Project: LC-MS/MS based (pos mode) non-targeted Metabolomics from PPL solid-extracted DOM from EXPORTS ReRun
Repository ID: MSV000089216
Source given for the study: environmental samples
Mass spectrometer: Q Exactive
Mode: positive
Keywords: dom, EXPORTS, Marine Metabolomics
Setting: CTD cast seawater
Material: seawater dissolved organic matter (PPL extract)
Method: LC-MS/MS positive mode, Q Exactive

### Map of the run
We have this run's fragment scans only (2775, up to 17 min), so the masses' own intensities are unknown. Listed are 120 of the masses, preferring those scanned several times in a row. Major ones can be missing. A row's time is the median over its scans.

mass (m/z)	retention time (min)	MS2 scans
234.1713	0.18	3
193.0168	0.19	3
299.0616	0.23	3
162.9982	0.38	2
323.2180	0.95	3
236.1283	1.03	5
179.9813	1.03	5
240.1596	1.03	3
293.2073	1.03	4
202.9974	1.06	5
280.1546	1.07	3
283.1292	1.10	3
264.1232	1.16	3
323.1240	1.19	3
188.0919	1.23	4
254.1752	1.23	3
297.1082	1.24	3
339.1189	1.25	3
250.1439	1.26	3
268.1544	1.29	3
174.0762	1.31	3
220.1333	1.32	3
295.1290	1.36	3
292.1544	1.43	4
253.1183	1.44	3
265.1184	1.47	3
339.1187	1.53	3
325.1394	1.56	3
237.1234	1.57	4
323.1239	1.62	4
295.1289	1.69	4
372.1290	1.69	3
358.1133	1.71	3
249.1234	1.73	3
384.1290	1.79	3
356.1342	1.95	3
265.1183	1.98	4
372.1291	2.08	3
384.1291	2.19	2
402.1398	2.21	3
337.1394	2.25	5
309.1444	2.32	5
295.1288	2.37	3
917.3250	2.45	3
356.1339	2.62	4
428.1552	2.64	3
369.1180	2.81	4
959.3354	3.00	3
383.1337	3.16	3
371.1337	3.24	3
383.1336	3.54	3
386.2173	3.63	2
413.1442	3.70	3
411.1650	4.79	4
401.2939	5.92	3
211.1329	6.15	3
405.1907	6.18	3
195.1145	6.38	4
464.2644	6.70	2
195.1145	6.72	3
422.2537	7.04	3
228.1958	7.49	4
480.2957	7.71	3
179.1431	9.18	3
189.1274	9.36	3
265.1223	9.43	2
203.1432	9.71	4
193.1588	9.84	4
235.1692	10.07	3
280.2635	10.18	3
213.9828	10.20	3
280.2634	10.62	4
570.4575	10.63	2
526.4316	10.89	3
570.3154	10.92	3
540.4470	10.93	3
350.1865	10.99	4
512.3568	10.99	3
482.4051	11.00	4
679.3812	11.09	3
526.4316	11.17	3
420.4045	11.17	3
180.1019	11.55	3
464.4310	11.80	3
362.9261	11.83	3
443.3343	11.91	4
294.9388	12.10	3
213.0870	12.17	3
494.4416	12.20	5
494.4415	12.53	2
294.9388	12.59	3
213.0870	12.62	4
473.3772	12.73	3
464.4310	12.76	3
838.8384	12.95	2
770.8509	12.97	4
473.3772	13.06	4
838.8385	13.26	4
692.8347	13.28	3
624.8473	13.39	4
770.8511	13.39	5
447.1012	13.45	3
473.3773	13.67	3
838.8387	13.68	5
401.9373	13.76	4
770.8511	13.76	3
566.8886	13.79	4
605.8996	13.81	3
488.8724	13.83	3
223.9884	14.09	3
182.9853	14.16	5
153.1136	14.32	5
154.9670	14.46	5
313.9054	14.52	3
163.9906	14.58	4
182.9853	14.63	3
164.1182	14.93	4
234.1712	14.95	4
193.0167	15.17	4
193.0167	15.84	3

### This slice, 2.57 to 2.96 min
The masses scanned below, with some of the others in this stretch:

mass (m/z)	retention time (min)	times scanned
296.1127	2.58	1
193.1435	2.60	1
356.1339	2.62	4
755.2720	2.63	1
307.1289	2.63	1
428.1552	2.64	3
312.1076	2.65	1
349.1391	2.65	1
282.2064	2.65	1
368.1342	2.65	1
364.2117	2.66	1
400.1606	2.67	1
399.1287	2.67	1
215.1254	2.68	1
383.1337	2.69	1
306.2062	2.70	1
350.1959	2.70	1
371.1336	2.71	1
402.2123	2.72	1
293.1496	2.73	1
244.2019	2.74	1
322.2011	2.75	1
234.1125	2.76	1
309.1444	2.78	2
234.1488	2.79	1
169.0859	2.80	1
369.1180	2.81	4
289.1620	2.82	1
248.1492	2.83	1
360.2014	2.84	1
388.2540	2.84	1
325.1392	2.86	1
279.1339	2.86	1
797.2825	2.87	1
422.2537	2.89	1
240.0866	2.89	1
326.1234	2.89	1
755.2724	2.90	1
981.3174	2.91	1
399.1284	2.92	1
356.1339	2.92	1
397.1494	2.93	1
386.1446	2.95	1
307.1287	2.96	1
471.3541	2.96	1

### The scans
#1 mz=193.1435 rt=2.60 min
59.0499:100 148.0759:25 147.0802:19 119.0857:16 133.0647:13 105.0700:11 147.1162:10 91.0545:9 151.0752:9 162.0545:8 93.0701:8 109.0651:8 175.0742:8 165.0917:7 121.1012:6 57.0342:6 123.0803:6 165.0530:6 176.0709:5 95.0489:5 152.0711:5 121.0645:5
Likely formula C9H20O4 ([M+H]+, ion C9H21O4+). Class: Organooxygen compounds.
Structure candidates for C9H20O4 [M+H]+, most likely first:
  2-[2-(2-hydroxypropoxy)propoxy]propan-1-ol, CC(O)COC(C)COC(C)CO: 0.33
  3-[3-(3-hydroxypropoxy)propoxy]propan-1-ol, OCCCOCCCOCCCO: 0.07
  something else: 0.60
Peak formulas, by exact mass:
  57.0342 = C3H5O+
  59.0499 = C3H7O+ (C6H14O3 lost)
  91.0545 = C7H7+
  93.0701 = C7H9+
  95.0489 = C6H7O+
  105.0700 = C8H9+
  109.0651 = C7H9O+
  121.1012 = C9H13+
  123.0803 = C8H11O+

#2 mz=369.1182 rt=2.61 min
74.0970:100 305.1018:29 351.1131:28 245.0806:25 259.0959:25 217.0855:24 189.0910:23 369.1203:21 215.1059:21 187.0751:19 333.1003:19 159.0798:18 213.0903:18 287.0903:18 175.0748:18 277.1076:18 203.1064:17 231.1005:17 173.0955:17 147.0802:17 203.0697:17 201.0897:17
Ion formula probably C17H21O9+. This scan alone may not settle the call.

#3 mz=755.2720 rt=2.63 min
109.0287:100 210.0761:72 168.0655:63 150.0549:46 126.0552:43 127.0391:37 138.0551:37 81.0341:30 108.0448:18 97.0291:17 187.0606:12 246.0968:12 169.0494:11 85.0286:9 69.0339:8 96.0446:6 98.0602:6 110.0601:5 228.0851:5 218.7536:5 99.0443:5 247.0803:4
Ion formula probably C30H47N2O20+.
Peak formulas, by exact mass:
  69.0339 = C4H5O+
  81.0341 = C5H5O+
  85.0286 = C4H5O2+
  96.0446 = C5H6NO+
  97.0291 = C5H5O2+
  98.0602 = C5H8NO+
  99.0443 = C5H7O2+
  108.0448 = C6H6NO+
  109.0287 = C6H5O2+
  110.0601 = C6H8NO+
  126.0552 = C6H8NO2+
  127.0391 = C6H7O3+
  138.0551 = C7H8NO2+
  150.0549 = C8H8NO2+
  168.0655 = C8H10NO3+
  169.0494 = C8H9O4+
  187.0606 = C8H11O5+
  210.0761 = C10H12NO4+

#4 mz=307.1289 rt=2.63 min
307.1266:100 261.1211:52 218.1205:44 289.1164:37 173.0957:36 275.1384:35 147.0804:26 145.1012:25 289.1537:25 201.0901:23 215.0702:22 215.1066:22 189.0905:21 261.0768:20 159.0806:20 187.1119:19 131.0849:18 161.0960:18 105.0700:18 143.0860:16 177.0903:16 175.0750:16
By mass alone: 159.0806 C11H11O+, 147.0804 C10H11O+, 145.1012 C11H13+, 143.0860 C11H11+, 105.0700 C8H9+. No formula scored well. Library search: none.

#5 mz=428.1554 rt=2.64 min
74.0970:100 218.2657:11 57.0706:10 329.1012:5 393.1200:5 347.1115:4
Ion formula probably C19H26NO10+. Another ion of the same compound would help confirm this.
Peak formulas, by exact mass:
  57.0706 = C4H9+
  393.1200 = C19H21O9+ (H2O + NH3 lost)

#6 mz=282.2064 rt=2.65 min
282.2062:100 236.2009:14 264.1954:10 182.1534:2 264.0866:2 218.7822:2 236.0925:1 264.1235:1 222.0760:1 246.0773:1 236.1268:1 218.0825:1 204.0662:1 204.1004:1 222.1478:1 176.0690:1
Ion formula C16H28NO3+; adduct and structure open. This scan alone may not settle the call.

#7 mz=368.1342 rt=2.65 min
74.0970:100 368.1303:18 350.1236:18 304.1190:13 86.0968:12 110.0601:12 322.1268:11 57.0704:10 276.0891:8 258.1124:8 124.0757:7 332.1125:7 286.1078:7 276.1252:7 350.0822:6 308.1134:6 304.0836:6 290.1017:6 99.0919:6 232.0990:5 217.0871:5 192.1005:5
Likely formula C17H21NO8 ([M+H]+, ion C17H22NO8+).
Peak formulas, by exact mass:
  57.0704 = C4H9+
  74.0970 = C4H12N+
  86.0968 = C5H12N+
  110.0601 = C6H8NO+
  124.0757 = C7H10NO+
  217.0871 = C13H13O3+ (C4H9NO5 lost)
  258.1124 = C15H16NO3+ (C2H6O5 lost)
  286.1078 = C16H16NO4+
  304.1190 = C16H18NO5+ (CH2O2 + H2O lost)
  308.1134 = C15H18NO6+ (C2H4O2 lost)
  350.1236 = C17H20NO7+ (H2O lost)

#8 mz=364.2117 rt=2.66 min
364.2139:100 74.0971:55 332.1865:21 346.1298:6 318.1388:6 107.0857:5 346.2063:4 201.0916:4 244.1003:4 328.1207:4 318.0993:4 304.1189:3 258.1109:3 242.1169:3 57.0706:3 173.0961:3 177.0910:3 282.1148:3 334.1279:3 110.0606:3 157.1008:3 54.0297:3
Ion formula probably C20H30NO5+.
Peak formulas, by exact mass:
  57.0706 = C4H9+
  74.0971 = C4H12N+
  107.0857 = C8H11+
  110.0606 = C6H8NO+
  157.1008 = C12H13+
  173.0961 = C12H13O+ (C8H17NO4 lost)
  177.0910 = C11H13O2+ (C9H17NO3 lost)
  201.0916 = C13H13O2+ (C7H17NO3 lost)
  332.1865 = C19H26NO4+ (CH4O lost)
  364.2139 = C20H30NO5+ precursor

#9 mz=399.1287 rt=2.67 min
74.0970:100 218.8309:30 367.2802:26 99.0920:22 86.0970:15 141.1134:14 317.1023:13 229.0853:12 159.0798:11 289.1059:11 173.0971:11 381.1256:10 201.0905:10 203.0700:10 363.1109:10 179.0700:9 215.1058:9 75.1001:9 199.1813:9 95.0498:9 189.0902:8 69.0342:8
By mass alone: 141.1134 C6H13N4+, 99.0920 C5H11N2+, 95.0498 C6H7O+, 86.0970 C5H12N+, 74.0970 C4H12N+. Possible markers: 86.0970 (leucine or isoleucine immonium). No formula scored well. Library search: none.

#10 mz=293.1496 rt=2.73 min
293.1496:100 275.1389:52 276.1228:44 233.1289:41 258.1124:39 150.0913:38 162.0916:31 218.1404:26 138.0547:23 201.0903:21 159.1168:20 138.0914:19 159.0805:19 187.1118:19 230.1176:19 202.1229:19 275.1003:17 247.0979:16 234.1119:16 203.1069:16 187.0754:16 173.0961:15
Ion formula C15H21N2O4+; adduct and structure open.
Structure candidates for C15H20N2O4 [M+H]+, most likely first:
  Bripiodionen, CC(C)C1OC(=C2C(=O)C(CC(N)=O)N=C2O)C=CC1C: 0.11
  Epiderstatin, CC1CC(C)C(O)=NC1=CC(=O)CC1CC(=O)N=C(O)C1: 0.11
  something else: 0.78
Peak formulas, by exact mass:
  138.0547 = C7H8NO2+ (C8H13NO2 lost)
  138.0914 = C8H12NO+ (C7H9NO3 lost)
  150.0913 = C9H12NO+ (C6H9NO3 lost)
  159.0805 = C11H11O+ (C4H10N2O3 lost)
  159.1168 = C12H15+ (C3H6N2O4 lost)
  162.0916 = C10H12NO+ (C5H9NO3 lost)
  173.0961 = C12H13O+ (C3H8N2O3 lost)
  187.0754 = C12H11O2+ (C3H10N2O2 lost)
  187.1118 = C13H15O+ (C2H6N2O3 lost)
  202.1229 = C13H16NO+ (C2H5NO3 lost)
  203.1069 = C13H15O2+ (C2H6N2O2 lost)
  230.1176 = C14H16NO2+ (CH5NO2 lost)
  233.1289 = C13H17N2O2+ (C2H4O2 lost)
  247.0979 = C14H15O4+ (CH6N2 lost)
  258.1124 = C15H16NO3+ (H2O + NH3 lost)
  275.1389 = C15H19N2O3+ (H2O lost)
  276.1228 = C15H18NO4+ (NH3 lost)
  293.1496 = C15H21N2O4+ precursor

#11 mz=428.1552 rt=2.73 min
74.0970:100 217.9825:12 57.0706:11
Ion formula probably C19H26NO10+. Another ion of the same compound would help confirm this.
Peak formulas, by exact mass:
  57.0706 = C4H9+

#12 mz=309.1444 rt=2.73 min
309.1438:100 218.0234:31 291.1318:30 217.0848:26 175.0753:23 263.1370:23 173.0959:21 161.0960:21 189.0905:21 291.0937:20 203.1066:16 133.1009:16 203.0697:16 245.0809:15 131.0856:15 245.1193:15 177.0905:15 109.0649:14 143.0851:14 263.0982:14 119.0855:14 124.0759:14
Ion formula probably C15H21N2O5+. This scan alone may not settle the call.
Peak formulas, by exact mass:
  109.0649 = C7H9O+
  119.0855 = C9H11+ (C6H10N2O5 lost)
  124.0759 = C7H10NO+ (C8H11NO4 lost)
  131.0856 = C10H11+ (C5H10N2O5 lost)
  133.1009 = C10H13+ (C5H8N2O5 lost)
  143.0851 = C11H11+ (C4H10N2O5 lost)
  161.0960 = C11H13O+ (C4H8N2O4 lost)
  173.0959 = C12H13O+ (C3H8N2O4 lost)
  175.0753 = C11H11O2+ (C4H10N2O3 lost)
  177.0905 = C11H13O2+ (C4H8N2O3 lost)
  203.1066 = C13H15O2+ (C2H6N2O3 lost)
  245.0809 = C14H13O4+
  309.1438 = C15H21N2O5+ precursor

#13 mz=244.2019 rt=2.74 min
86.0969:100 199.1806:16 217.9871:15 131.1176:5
Likely formula C12H25N3O2 ([M+H]+, ion C12H26N3O2+). Class: Carboxylic acids and derivatives.
Peak formulas, by exact mass:
  86.0969 = C5H12N+ (C7H14N2O2 lost)
  131.1176 = C6H15N2O+ (C6H11NO lost)
  199.1806 = C11H23N2O+ (CH3NO lost)

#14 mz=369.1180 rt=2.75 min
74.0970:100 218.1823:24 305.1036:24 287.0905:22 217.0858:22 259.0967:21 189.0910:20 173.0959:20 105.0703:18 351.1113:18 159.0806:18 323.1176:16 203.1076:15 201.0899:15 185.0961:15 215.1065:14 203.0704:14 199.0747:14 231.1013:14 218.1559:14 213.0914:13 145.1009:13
Likely formula C17H20O9 ([M+H]+, ion C17H21O9+).
Peak formulas, by exact mass:
  105.0703 = C8H9+
  145.1009 = C11H13+
  159.0806 = C11H11O+
  173.0959 = C12H13O+ (C5H8O8 lost)
  185.0961 = C13H13O+ (C4H8O8 lost)
  189.0910 = C12H13O2+ (C5H8O7 lost)
  203.0704 = C12H11O3+ (C5H10O6 lost)
  203.1076 = C13H15O2+ (C4H6O7 lost)
  213.0914 = C14H13O2+ (C3H8O7 lost)
  215.1065 = C14H15O2+ (C3H6O7 lost)
  217.0858 = C13H13O3+ (C4H8O6 lost)
  231.1013 = C14H15O3+ (C3H6O6 lost)
  259.0967 = C15H15O4+ (C2H6O5 lost)
  305.1036 = C16H17O6+ (CH2O2 + H2O lost)

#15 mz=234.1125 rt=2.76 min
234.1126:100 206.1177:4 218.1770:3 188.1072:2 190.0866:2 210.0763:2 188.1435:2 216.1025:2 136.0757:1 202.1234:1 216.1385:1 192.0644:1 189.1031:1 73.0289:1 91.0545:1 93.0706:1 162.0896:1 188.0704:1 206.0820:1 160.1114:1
Ion formula C13H16NO3+; adduct and structure open.
Peak formulas, by exact mass:
  73.0289 = C3H5O2+ (C10H11NO lost)
  91.0545 = C7H7+ (C6H9NO3 lost)
  93.0706 = C7H9+ (C6H7NO3 lost)
  136.0757 = C8H10NO+ (C5H6O2 lost)
  188.0704 = C11H10NO2+ (C2H6O lost)
  188.1072 = C12H14NO+ (CH2O2 lost)
  190.0866 = C11H12NO2+ (C2H4O lost)
  206.0820 = C11H12NO3+ (C2H4 lost)
  206.1177 = C12H16NO2+ (CO lost)
  216.1025 = C13H14NO2+ (H2O lost)
  234.1126 = C13H16NO3+ precursor

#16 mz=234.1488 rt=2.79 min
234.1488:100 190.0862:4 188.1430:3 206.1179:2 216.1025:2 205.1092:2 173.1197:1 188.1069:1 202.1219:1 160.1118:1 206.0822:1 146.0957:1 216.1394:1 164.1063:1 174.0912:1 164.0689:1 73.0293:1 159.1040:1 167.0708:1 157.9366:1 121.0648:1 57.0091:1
Ion formula C14H20NO2+; adduct and structure open.
Peak formulas, by exact mass:
  73.0293 = C3H5O2+ (C11H15N lost)
  121.0648 = C8H9O+ (C6H11NO lost)
  159.1040 = C11H13N+•
  160.1118 = C11H14N+ (C3H6O2 lost)
  173.1197 = C12H15N+•
  174.0912 = C11H12NO+ (C3H8O lost)
  188.1069 = C12H14NO+ (C2H6O lost)
  188.1430 = C13H18N+ (CH2O2 lost)
  190.0862 = C11H12NO2+ (C3H8 lost)
  206.1179 = C12H16NO2+ (C2H4 lost)
  216.1394 = C14H18NO+ (H2O lost)
  234.1488 = C14H20NO2+ precursor

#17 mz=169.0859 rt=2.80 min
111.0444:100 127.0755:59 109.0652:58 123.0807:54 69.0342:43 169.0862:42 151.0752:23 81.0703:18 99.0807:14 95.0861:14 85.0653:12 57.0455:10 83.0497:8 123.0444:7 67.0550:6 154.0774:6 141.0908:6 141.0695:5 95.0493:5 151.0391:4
Ion formula C9H13O3+; adduct and structure open.
Structure candidates for C9H12O3 [M+H]+, most likely first:
  3-methyl-2-(3-oxobutyl)-2H-furan-5-one, CC(=O)CCC1OC(=O)C=C1C: 0.18
  Epoxyoxophorone, CC1(C)CC(=O)C2OC2(C)C1=O: 0.04
  2-(3-oxobutyl)cyclopentane-1,3-dione, CC(=O)CCC1C(=O)CCC1=O: 0.03
  CC(=O)CCC1=C(C)COC1=O (in silico): 0.03
  something else: 0.72
Peak formulas, by exact mass:
  67.0550 = C5H7+ (C4H6O3 lost)
  69.0342 = C4H5O+ (C5H8O2 lost)
  81.0703 = C6H9+ (C3H4O3 lost)
  83.0497 = C5H7O+ (C4H6O2 lost)
  85.0653 = C5H9O+ (C4H4O2 lost)
  95.0493 = C6H7O+ (C3H6O2 lost)
  95.0861 = C7H11+ (C2H2O3 lost)
  99.0807 = C6H11O+ (C3H2O2 lost)
  109.0652 = C7H9O+ (C2H4O2 lost)
  111.0444 = C6H7O2+ (C3H6O lost)
  123.0444 = C7H7O2+ (C2H6O lost)
  123.0807 = C8H11O+ (CH2O2 lost)
  127.0755 = C7H11O2+ (C2H2O lost)
  141.0908 = C8H13O2+ (CO lost)
  151.0752 = C9H11O2+ (H2O lost)
  169.0862 = C9H13O3+ precursor

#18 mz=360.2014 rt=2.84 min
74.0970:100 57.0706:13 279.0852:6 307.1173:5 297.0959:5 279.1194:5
By mass alone: 74.0970 C4H12N+. Formula candidates: C17H30NO7+, score 0.15. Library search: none.

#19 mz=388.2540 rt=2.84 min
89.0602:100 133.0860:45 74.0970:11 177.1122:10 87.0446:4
Best structure, with high confidence: Octaethylene glycol, OCCOCCOCCOCCOCCOCCOCCOCCO (C16H34O9, [M+NH4]+). Class: Organooxygen compounds.
Structure candidates for C16H34O9 [M+NH4]+, most likely first:
  Octaethylene glycol, OCCOCCOCCOCCOCCOCCOCCOCCO: 0.91
  something else: 0.09
Peak formulas, by exact mass:
  87.0446 = C4H7O2+
  89.0602 = C4H9O2+ from *CCOCCO
  133.0860 = C6H13O3+ from *CCOCCOCCO
  177.1122 = C8H17O4+ from *CCOCCOCCOCCO

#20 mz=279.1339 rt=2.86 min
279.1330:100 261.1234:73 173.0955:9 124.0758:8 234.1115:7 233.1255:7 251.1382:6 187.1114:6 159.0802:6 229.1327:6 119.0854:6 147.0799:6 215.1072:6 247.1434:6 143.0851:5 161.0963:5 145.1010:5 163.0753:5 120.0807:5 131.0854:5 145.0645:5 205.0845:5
Likely formula C14H18N2O4 ([M+H]+, ion C14H19N2O4+). This scan alone may not settle the call.
Peak formulas, by exact mass:
  119.0854 = C9H11+ (C5H8N2O4 lost)
  120.0807 = C8H10N+ (C6H9NO4 lost)
  124.0758 = C7H10NO+ (C7H9NO3 lost)
  131.0854 = C10H11+ (C4H8N2O4 lost)
  143.0851 = C11H11+ (C3H8N2O4 lost)
  145.0645 = C10H9O+ (C4H10N2O3 lost)
  145.1010 = C11H13+ (C3H6N2O4 lost)
  147.0799 = C10H11O+ (C4H8N2O3 lost)
  159.0802 = C11H11O+ (C3H8N2O3 lost)
  161.0963 = C11H13O+ (C3H6N2O3 lost)
  163.0753 = C10H11O2+ (C4H8N2O2 lost)
  187.1114 = C13H15O+ (CH4N2O3 lost)
  261.1234 = C14H17N2O3+ (H2O lost)
  279.1330 = C14H19N2O4+ precursor

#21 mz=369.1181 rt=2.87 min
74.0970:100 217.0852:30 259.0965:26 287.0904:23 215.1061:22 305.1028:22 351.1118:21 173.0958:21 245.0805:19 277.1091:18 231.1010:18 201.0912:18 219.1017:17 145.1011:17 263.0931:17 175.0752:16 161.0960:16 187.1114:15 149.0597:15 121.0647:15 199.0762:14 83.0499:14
Likely formula C17H20O9 ([M+H]+, ion C17H21O9+).
Peak formulas, by exact mass:
  83.0499 = C5H7O+
  121.0647 = C8H9O+
  145.1011 = C11H13+
  149.0597 = C9H9O2+
  161.0960 = C11H13O+
  173.0958 = C12H13O+ (C5H8O8 lost)
  175.0752 = C11H11O2+ (C6H10O7 lost)
  187.1114 = C13H15O+ (C4H6O8 lost)
  199.0762 = C13H11O2+ (C4H10O7 lost)
  201.0912 = C13H13O2+ (C4H8O7 lost)
  219.1017 = C13H15O3+ (C4H6O6 lost)
  245.0805 = C14H13O4+ (C3H8O5 lost)
  259.0965 = C15H15O4+ (C2H6O5 lost)
  305.1028 = C16H17O6+ (CH2O2 + H2O lost)

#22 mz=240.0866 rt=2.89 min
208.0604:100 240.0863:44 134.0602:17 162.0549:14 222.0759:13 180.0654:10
Likely formula C11H13NO5 ([M+H]+, ion C11H14NO5+).
Peak formulas, by exact mass:
  134.0602 = C8H8NO+ (C3H6O4 lost)
  162.0549 = C9H8NO2+ (C2H6O3 lost)
  180.0654 = C9H10NO3+ (C2H4O2 lost)
  208.0604 = C10H10NO4+ (CH4O lost)
  222.0759 = C11H12NO4+ (H2O lost)
  240.0863 = C11H14NO5+ precursor

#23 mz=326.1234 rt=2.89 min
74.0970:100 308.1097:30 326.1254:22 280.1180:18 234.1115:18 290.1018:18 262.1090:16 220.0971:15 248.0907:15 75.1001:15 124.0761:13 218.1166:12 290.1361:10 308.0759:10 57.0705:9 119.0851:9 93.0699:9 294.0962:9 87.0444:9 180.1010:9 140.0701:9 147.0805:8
Ion formula probably C15H20NO7+.
Peak formulas, by exact mass:
  57.0705 = C4H9+
  74.0970 = C4H12N+
  87.0444 = C4H7O2+
  93.0699 = C7H9+
  119.0851 = C9H11+
  124.0761 = C7H10NO+
  140.0701 = C7H10NO2+ (C8H10O5 lost)
  147.0805 = C10H11O+ (C5H9NO6 lost)
  220.0971 = C12H14NO3+ (C3H6O4 lost)
  262.1090 = C14H16NO4+ (CH2O2 + H2O lost)
  280.1180 = C14H18NO5+ (CH2O2 lost)
  326.1254 = C15H20NO7+ precursor

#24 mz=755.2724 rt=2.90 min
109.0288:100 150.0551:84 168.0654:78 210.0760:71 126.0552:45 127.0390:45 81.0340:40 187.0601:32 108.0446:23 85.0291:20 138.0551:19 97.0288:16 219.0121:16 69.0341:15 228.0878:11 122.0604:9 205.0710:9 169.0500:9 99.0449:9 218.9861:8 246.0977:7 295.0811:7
Ion formula probably C30H47N2O20+.
Peak formulas, by exact mass:
  69.0341 = C4H5O+
  81.0340 = C5H5O+
  85.0291 = C4H5O2+
  97.0288 = C5H5O2+
  99.0449 = C5H7O2+
  108.0446 = C6H6NO+
  109.0288 = C6H5O2+
  122.0604 = C7H8NO+
  126.0552 = C6H8NO2+
  127.0390 = C6H7O3+
  138.0551 = C7H8NO2+
  150.0551 = C8H8NO2+
  168.0654 = C8H10NO3+
  169.0500 = C8H9O4+
  187.0601 = C8H11O5+
  205.0710 = C8H13O6+
  210.0760 = C10H12NO4+
  228.0878 = C10H14NO5+
  246.0977 = C10H16NO6+
  295.0811 = C14H15O7+

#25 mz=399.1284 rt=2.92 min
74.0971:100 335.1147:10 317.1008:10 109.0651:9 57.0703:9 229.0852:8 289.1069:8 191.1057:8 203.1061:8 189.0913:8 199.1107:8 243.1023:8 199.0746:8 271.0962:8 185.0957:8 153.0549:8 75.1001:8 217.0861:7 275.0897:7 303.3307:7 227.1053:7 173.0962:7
Ion formula C18H23O10+; adduct and structure open. This scan alone may not settle the call. Much of the strong signal is not assigned to this ion.

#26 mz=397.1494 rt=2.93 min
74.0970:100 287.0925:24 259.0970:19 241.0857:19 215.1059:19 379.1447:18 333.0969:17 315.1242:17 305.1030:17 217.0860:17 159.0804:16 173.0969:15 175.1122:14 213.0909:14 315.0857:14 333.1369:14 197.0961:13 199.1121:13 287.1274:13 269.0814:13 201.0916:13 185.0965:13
Likely formula C19H24O9 ([M+H]+, ion C19H25O9+).
Peak formulas, by exact mass:
  159.0804 = C11H11O+
  173.0969 = C12H13O+
  175.1122 = C12H15O+
  185.0965 = C13H13O+
  197.0961 = C14H13O+
  199.1121 = C14H15O+ (C5H10O8 lost)
  201.0916 = C13H13O2+ (C6H12O7 lost)
  213.0909 = C14H13O2+ (C5H12O7 lost)
  217.0860 = C13H13O3+ (C6H12O6 lost)
  259.0970 = C15H15O4+ (C4H10O5 lost)
  269.0814 = C16H13O4+
  287.0925 = C16H15O5+
  305.1030 = C16H17O6+ (C3H8O3 lost)
  315.1242 = C18H19O5+
  333.0969 = C17H17O7+

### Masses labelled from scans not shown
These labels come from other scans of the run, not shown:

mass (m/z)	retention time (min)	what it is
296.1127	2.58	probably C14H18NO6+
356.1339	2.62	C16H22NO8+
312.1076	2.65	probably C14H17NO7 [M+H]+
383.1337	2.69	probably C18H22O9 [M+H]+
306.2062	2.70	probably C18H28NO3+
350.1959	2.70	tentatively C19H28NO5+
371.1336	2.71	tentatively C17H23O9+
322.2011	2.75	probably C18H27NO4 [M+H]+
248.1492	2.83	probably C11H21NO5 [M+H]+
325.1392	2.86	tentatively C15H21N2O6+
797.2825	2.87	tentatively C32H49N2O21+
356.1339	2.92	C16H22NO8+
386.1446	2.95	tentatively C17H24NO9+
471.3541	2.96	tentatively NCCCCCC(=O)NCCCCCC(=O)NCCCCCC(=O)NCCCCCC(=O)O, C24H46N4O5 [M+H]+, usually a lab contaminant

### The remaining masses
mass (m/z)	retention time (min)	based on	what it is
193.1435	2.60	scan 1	probably C9H20O4 [M+H]+
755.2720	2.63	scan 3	tentatively C30H47N2O20+
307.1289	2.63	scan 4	unknown
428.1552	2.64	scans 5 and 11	tentatively C19H26NO10+
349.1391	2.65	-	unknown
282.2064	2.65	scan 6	probably C16H28NO3+
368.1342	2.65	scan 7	probably C17H21NO8 [M+H]+
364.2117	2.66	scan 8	tentatively C20H30NO5+
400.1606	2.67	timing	probably [M+NH4]+ of the molecule that gives 383.1337 (C18H22O9)
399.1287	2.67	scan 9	unknown
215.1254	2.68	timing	probably [M+Na]+ of the molecule that gives 193.1435 (C9H20O4)
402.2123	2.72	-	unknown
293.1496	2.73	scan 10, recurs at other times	C15H21N2O4+ (perhaps background, or a peak's tail)
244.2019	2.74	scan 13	probably C12H25N3O2 [M+H]+
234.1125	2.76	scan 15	C13H16NO3+
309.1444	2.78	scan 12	tentatively C15H21N2O5+
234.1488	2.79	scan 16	C14H20NO2+
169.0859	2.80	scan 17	C9H13O3+
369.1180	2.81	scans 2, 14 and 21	probably C17H20O9 [M+H]+
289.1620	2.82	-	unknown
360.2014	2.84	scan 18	unknown
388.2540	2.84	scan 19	Octaethylene glycol, C16H34O9 [M+NH4]+, usually a lab contaminant
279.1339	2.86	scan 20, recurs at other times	probably C14H18N2O4 [M+H]+ (perhaps background, or a peak's tail)
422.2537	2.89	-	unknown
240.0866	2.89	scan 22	probably C11H13NO5 [M+H]+
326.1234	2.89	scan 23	tentatively C15H20NO7+
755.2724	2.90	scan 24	tentatively C30H47N2O20+
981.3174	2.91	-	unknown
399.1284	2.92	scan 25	probably C18H23O10+ (the spectrum may be mixed)
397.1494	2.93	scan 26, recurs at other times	probably C19H24O9 [M+H]+ (perhaps background, or a peak's tail)
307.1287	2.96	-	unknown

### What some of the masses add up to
- At 2.60 min, 2 masses probably come from one molecule, C9H20O4: 193.1435 [M+H]+ and 215.1254 [M+Na]+.
- At 2.69 min, 2 masses probably come from one molecule, C18H22O9: 383.1337 [M+H]+ and 400.1606 [M+NH4]+.